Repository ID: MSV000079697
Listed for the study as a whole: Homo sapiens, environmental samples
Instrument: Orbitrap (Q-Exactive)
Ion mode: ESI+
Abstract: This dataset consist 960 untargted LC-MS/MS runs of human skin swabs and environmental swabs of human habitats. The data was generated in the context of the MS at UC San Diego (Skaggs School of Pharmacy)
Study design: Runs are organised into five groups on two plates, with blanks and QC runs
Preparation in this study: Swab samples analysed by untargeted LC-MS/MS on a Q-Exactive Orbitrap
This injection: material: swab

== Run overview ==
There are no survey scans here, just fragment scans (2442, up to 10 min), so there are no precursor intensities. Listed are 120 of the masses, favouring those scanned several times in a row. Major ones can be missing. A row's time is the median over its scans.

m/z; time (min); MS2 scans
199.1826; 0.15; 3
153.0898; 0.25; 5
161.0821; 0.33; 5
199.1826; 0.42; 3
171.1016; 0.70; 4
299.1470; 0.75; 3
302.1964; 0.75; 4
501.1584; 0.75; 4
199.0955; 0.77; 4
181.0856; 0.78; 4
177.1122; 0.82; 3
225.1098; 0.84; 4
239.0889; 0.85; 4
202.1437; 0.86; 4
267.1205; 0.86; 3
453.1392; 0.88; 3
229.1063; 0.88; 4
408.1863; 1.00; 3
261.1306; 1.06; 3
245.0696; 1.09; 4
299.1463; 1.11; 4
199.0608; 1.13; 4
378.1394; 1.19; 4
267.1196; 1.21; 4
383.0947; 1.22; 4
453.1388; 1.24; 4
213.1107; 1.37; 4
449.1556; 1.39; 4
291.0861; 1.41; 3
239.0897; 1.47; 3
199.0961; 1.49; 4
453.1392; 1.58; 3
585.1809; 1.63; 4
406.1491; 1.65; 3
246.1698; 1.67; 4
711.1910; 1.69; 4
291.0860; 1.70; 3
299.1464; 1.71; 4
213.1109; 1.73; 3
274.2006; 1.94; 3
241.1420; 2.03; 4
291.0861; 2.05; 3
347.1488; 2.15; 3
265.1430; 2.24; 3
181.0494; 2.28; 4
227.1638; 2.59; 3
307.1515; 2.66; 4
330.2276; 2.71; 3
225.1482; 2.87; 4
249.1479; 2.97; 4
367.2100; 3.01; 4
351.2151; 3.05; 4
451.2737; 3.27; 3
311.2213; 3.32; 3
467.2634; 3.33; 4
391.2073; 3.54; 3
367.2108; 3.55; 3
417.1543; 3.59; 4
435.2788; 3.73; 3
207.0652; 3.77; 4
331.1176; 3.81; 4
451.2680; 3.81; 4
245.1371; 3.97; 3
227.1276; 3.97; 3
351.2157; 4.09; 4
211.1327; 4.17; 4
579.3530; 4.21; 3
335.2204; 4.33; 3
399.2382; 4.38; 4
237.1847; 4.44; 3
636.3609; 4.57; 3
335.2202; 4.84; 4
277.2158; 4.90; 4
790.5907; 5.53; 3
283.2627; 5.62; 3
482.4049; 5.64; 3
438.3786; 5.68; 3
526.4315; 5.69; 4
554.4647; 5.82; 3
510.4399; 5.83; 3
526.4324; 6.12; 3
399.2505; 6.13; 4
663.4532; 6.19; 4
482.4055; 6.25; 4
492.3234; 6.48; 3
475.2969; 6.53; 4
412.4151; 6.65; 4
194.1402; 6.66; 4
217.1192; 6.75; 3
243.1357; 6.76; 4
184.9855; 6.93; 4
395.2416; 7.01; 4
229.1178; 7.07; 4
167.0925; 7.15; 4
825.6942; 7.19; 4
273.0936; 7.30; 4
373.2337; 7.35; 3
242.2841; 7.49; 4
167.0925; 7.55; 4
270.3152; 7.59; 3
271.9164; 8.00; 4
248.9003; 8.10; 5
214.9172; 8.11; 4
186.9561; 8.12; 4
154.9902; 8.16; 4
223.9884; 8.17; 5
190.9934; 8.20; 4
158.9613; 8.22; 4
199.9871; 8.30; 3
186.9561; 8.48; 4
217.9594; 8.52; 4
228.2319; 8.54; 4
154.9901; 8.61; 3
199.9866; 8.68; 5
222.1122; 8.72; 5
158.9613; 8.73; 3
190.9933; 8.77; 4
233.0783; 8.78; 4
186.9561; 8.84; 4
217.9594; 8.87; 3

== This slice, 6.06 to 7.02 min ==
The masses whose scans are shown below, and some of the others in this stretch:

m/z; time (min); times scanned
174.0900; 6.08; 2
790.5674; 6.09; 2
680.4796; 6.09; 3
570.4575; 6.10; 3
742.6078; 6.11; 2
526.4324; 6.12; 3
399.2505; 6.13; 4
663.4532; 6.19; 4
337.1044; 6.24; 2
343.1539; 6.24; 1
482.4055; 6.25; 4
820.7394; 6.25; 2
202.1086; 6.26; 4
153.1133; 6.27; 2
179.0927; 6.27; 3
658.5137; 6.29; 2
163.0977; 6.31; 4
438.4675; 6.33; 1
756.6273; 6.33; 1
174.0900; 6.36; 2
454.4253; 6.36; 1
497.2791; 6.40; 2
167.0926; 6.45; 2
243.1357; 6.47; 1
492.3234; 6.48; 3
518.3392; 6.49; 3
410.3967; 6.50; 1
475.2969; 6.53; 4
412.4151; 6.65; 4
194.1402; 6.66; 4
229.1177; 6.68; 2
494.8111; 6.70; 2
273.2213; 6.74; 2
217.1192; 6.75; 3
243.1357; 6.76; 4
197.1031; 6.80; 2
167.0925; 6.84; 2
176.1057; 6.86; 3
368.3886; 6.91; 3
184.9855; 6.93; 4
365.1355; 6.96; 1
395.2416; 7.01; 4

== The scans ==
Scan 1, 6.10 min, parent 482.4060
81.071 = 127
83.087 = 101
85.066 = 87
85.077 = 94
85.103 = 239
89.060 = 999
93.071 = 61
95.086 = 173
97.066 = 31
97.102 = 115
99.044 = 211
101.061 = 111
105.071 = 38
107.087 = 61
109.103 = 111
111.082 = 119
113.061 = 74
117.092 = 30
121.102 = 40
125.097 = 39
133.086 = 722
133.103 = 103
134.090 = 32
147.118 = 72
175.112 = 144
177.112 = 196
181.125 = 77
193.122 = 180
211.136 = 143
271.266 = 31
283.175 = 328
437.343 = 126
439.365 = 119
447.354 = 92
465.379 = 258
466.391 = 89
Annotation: Likely formula C25H52O7 ([M+NH4]+, ion C25H56NO7+). This scan alone may not settle the call.
Fragment ions:
465.379 C25H53O7+
283.175 C12H27O7+
193.122 C12H17O2+
175.112 C12H15O+
99.044 C5H7O2+
95.086 C7H11+
Candidates for C25H52O7 [M+NH4]+, with the chance of each:
CCCCCCCCCCCCCOCCOCCOCCOCCOCCOCCO, p=0.28
CC(C)CCCCCCCCCCOCCOCCOCCOCCOCCOCCO, p=0.09
something else, p=0.63

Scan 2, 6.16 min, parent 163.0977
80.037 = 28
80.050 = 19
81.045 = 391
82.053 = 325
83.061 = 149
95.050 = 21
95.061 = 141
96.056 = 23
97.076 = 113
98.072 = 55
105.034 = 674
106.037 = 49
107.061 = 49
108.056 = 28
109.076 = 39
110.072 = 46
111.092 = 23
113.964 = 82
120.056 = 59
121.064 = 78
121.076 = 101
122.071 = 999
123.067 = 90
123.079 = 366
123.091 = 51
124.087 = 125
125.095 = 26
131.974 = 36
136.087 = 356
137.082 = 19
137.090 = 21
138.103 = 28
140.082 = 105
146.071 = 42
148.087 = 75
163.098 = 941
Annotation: Ion formula C8H11N4+; adduct and structure open.
Fragment ions:
163.098 precursor
146.071 C8H8N3+
136.087 C7H10N3+
124.087 C6H10N3+
122.071 C6H8N3+
121.076 C7H9N2+
120.056 C6H6N3+
110.072 C5H8N3+
107.061 C6H7N2+
98.072 C4H8N3+
97.076 C5H9N2+
95.061 C5H7N2+
83.061 C4H7N2+
81.045 C4H5N2+

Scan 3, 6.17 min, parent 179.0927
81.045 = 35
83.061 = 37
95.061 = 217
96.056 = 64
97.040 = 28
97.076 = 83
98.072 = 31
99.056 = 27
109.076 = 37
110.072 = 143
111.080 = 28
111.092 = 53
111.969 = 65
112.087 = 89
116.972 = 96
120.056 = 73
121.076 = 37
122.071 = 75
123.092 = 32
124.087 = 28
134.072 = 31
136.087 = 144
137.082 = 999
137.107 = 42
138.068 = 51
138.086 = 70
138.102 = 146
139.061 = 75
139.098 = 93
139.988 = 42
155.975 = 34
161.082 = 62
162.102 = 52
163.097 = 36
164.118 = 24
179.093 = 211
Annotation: Likely formula C8H10N4O ([M+H]+, ion C8H11N4O+).
Fragment ions:
179.093 precursor
161.082 C8H9N4+
139.061 C5H7N4O+
137.082 C6H9N4+
136.087 C7H10N3+
122.071 C6H8N3+
120.056 C6H6N3+
112.087 C5H10N3+
111.092 C6H11N2+
110.072 C5H8N3+
97.076 C5H9N2+
96.056 C4H6N3+
95.061 C5H7N2+

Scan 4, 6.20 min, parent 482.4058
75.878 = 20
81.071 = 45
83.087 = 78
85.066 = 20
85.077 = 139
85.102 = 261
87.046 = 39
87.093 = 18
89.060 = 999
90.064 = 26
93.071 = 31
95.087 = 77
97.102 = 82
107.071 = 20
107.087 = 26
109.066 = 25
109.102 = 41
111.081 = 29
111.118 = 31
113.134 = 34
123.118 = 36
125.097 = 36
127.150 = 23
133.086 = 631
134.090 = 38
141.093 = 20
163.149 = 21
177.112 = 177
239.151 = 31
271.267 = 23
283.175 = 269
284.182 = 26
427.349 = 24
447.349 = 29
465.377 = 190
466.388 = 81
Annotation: Likely formula C25H52O7 ([M+NH4]+, ion C25H56NO7+).
Fragment ions:
465.377 C25H53O7+
283.175 C12H27O7+
85.102 C6H13+

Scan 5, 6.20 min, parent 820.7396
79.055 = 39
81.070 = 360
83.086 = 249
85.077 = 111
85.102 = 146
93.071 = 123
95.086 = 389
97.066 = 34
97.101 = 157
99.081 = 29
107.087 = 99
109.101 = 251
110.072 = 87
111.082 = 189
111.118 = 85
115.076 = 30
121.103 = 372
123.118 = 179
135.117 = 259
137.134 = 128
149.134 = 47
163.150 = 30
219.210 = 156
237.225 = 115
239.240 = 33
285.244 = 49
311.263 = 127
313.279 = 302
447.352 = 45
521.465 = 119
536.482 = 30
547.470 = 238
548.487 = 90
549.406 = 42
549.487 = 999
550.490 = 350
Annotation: Level 3: TG 48:2 | C51H94O6 | [M+NH4]+. Sum composition; the individual chains are not resolved.
Fragment ions:
549.487 C35H65O4+
548.487 C31H66NO6+
547.470 C35H63O4+
219.210 C16H27+
135.117 C10H15+
109.101 C8H13+
97.101 C7H13+
95.086 C7H11+
85.102 C6H13+
83.086 C6H11+
81.070 C6H9+

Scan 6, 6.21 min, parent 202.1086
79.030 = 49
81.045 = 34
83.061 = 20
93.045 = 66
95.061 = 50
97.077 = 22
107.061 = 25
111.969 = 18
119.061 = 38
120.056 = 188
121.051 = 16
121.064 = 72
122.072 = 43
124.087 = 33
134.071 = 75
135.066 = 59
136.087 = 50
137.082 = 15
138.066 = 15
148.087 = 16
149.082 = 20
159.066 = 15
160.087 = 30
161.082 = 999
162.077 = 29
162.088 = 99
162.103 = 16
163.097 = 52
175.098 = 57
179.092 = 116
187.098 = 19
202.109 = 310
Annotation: Ion formula C10H12N5+; adduct and structure open.
Fragment ions:
202.109 precursor
175.098 C9H11N4+
163.097 C8H11N4+
161.082 C8H9N4+
136.087 C7H10N3+
134.071 C7H8N3+
122.072 C6H8N3+
120.056 C6H6N3+
95.061 C5H7N2+
93.045 C5H5N2+
79.030 C4H3N2+

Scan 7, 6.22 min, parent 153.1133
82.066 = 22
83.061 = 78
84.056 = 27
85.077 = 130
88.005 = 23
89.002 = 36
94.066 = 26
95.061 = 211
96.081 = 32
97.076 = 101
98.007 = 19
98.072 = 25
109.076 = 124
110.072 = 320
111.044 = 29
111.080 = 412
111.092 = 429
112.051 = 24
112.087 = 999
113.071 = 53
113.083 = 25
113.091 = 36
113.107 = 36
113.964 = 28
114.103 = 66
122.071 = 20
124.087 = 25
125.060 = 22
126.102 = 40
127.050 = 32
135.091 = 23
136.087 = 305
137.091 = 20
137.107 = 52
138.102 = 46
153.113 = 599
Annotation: Ion formula C7H13N4+; adduct and structure open.
Fragment ions:
153.113 precursor
136.087 C7H10N3+
126.102 C6H12N3+
114.103 C5H12N3+
112.087 C5H10N3+
111.092 C6H11N2+
110.072 C5H8N3+
109.076 C6H9N2+
97.076 C5H9N2+
95.061 C5H7N2+
85.077 C4H9N2+
83.061 C4H7N2+

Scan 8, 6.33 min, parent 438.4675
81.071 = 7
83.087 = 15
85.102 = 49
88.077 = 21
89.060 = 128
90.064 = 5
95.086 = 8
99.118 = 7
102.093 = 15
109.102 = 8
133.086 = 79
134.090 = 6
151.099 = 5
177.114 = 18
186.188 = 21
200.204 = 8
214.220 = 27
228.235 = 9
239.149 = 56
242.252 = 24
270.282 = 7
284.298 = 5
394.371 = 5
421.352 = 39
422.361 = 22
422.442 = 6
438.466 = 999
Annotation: Fragments with one fitting formula: 89.060 C4H9O2+, 85.102 C6H13+. Often a marker: 89.060 (polyethylene glycol unit); isomers are possible.

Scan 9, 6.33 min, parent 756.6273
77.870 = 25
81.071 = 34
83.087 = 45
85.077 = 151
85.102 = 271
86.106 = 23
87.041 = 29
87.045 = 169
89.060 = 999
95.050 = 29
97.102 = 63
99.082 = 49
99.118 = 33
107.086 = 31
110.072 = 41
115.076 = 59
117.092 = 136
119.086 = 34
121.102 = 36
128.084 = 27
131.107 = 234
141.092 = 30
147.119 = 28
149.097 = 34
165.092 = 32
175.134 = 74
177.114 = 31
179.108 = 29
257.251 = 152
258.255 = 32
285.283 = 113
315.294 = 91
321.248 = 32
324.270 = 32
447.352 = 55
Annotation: Fragments with one fitting formula: 131.107 C7H15O2+, 89.060 C4H9O2+. Often a marker: 89.060 (polyethylene glycol unit); isomers are possible.

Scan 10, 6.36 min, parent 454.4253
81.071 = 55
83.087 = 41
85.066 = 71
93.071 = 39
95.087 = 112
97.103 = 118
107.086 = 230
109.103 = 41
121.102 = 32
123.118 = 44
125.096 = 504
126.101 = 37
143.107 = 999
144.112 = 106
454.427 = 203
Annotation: Ion formula C28H56NO3+; adduct and structure open.
Fragment ions:
454.427 precursor
143.107 C8H15O2+
107.086 C8H11+
85.066 C5H9O+

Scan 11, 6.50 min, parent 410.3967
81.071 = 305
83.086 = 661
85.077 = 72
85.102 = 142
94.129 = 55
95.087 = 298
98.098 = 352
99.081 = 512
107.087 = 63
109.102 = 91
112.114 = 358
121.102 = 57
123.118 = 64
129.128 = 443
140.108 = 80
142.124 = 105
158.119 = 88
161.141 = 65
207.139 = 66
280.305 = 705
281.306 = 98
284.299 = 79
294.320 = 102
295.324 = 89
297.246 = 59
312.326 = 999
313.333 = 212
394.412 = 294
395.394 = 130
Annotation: Fragments with one fitting formula: 129.128 C8H17O+, 99.081 C6H11O+, 83.086 C6H11+.

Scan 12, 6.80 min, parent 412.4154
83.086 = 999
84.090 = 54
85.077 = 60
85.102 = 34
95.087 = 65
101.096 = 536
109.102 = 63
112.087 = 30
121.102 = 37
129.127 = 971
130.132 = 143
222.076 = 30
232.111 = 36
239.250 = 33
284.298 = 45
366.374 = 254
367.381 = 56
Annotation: Tentative composition C26H54NO2+.
Fragment ions:
366.374 C24H48NO+
129.127 C8H17O+
101.096 C6H13O+
83.086 C6H11+

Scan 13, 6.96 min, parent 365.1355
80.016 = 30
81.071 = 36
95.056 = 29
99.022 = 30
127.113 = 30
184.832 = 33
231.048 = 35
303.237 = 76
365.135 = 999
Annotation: Ion formula C20H22NaO5+; adduct and structure open. Another ion of the same compound would help confirm this.

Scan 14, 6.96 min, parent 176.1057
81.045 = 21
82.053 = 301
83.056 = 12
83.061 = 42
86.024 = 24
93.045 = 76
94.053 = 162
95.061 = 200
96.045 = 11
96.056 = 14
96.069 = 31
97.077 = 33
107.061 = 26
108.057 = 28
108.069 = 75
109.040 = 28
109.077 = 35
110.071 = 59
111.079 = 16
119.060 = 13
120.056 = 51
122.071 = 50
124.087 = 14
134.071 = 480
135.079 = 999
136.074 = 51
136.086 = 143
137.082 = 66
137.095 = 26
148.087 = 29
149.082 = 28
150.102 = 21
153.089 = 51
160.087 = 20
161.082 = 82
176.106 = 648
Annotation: Fragments with one fitting formula: 161.082 C8H9N4+, 137.082 C6H9N4+, 134.071 C7H8N3+, 122.071 C6H8N3+, 120.056 C6H6N3+, 110.071 C5H8N3+.

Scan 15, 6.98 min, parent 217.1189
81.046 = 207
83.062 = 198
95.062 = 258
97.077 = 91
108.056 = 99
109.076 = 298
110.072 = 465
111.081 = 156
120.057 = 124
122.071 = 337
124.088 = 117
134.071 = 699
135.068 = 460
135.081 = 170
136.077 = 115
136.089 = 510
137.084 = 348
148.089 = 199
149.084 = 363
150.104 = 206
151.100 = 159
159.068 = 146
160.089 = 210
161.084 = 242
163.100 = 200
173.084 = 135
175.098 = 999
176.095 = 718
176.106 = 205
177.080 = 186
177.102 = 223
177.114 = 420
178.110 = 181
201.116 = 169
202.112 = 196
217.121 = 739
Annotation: Fragments with one fitting formula: 134.071 C7H8N3+, 122.071 C6H8N3+, 111.081 C7H11O+, 110.072 C5H8N3+, 109.076 C6H9N2+. Often a marker: 110.072 (histidine immonium); isomers are possible.

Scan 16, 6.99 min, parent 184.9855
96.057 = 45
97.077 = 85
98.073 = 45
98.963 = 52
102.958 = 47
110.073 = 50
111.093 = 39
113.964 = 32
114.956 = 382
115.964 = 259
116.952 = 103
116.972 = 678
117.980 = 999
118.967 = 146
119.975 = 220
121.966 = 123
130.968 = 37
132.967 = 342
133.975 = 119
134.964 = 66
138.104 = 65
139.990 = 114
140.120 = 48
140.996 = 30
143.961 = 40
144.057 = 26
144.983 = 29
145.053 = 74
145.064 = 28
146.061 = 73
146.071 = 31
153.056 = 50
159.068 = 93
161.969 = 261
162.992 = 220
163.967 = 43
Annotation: Likely inorganic or metal-containing ion.

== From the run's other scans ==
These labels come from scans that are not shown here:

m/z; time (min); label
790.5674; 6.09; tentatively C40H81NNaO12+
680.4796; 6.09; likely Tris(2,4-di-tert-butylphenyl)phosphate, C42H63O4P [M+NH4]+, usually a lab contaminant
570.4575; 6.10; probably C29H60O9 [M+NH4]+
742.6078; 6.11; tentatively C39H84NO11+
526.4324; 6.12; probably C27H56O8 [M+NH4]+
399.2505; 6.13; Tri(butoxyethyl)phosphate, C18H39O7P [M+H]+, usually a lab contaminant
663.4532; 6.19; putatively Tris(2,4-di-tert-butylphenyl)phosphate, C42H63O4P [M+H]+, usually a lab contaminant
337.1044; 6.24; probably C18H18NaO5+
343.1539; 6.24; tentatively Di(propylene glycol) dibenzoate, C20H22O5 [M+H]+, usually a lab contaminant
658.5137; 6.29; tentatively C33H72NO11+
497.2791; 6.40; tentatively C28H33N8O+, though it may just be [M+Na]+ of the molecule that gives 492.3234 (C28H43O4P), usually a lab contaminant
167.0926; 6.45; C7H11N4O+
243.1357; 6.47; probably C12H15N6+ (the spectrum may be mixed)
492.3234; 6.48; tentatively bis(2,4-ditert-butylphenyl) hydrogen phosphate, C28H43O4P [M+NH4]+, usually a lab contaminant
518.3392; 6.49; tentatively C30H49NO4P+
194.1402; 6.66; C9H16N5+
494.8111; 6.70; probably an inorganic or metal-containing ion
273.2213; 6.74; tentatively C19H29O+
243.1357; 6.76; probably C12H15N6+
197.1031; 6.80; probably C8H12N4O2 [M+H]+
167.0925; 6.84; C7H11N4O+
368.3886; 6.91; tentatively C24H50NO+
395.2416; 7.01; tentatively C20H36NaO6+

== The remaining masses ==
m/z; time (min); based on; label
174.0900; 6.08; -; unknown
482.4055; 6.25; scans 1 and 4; probably C25H52O7 [M+NH4]+
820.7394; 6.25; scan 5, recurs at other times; TG 48:2, C51H94O6 [M+NH4]+ (perhaps background, or a peak's tail)
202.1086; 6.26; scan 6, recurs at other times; C10H12N5+ (perhaps background, or a peak's tail)
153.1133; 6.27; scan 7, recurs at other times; C7H13N4+ (perhaps background, or a peak's tail)
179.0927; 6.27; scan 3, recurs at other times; probably C8H10N4O [M+H]+ (perhaps background, or a peak's tail)
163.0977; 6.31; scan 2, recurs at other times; C8H11N4+ (perhaps background, or a peak's tail)
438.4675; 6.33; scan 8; unknown
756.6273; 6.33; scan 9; unknown
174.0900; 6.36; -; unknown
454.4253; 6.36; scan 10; C28H56NO3+
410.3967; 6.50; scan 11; unknown
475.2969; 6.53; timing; probably [M+H]+ of the molecule that gives 492.3234 (C28H43O4P), usually a lab contaminant
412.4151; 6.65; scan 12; tentatively C26H54NO2+
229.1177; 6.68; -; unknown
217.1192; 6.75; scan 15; unknown
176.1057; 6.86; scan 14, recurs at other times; unknown (perhaps background, or a peak's tail)
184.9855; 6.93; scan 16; probably an inorganic or metal-containing ion
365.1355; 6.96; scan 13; probably C20H22NaO5+

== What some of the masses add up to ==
- At 6.48 min, 2 masses probably come from one molecule, tentatively bis(2,4-ditert-butylphenyl) hydrogen phosphate (C28H43O4P), usually a lab contaminant: 492.3234 [M+NH4]+ and 475.2969 [M+H]+.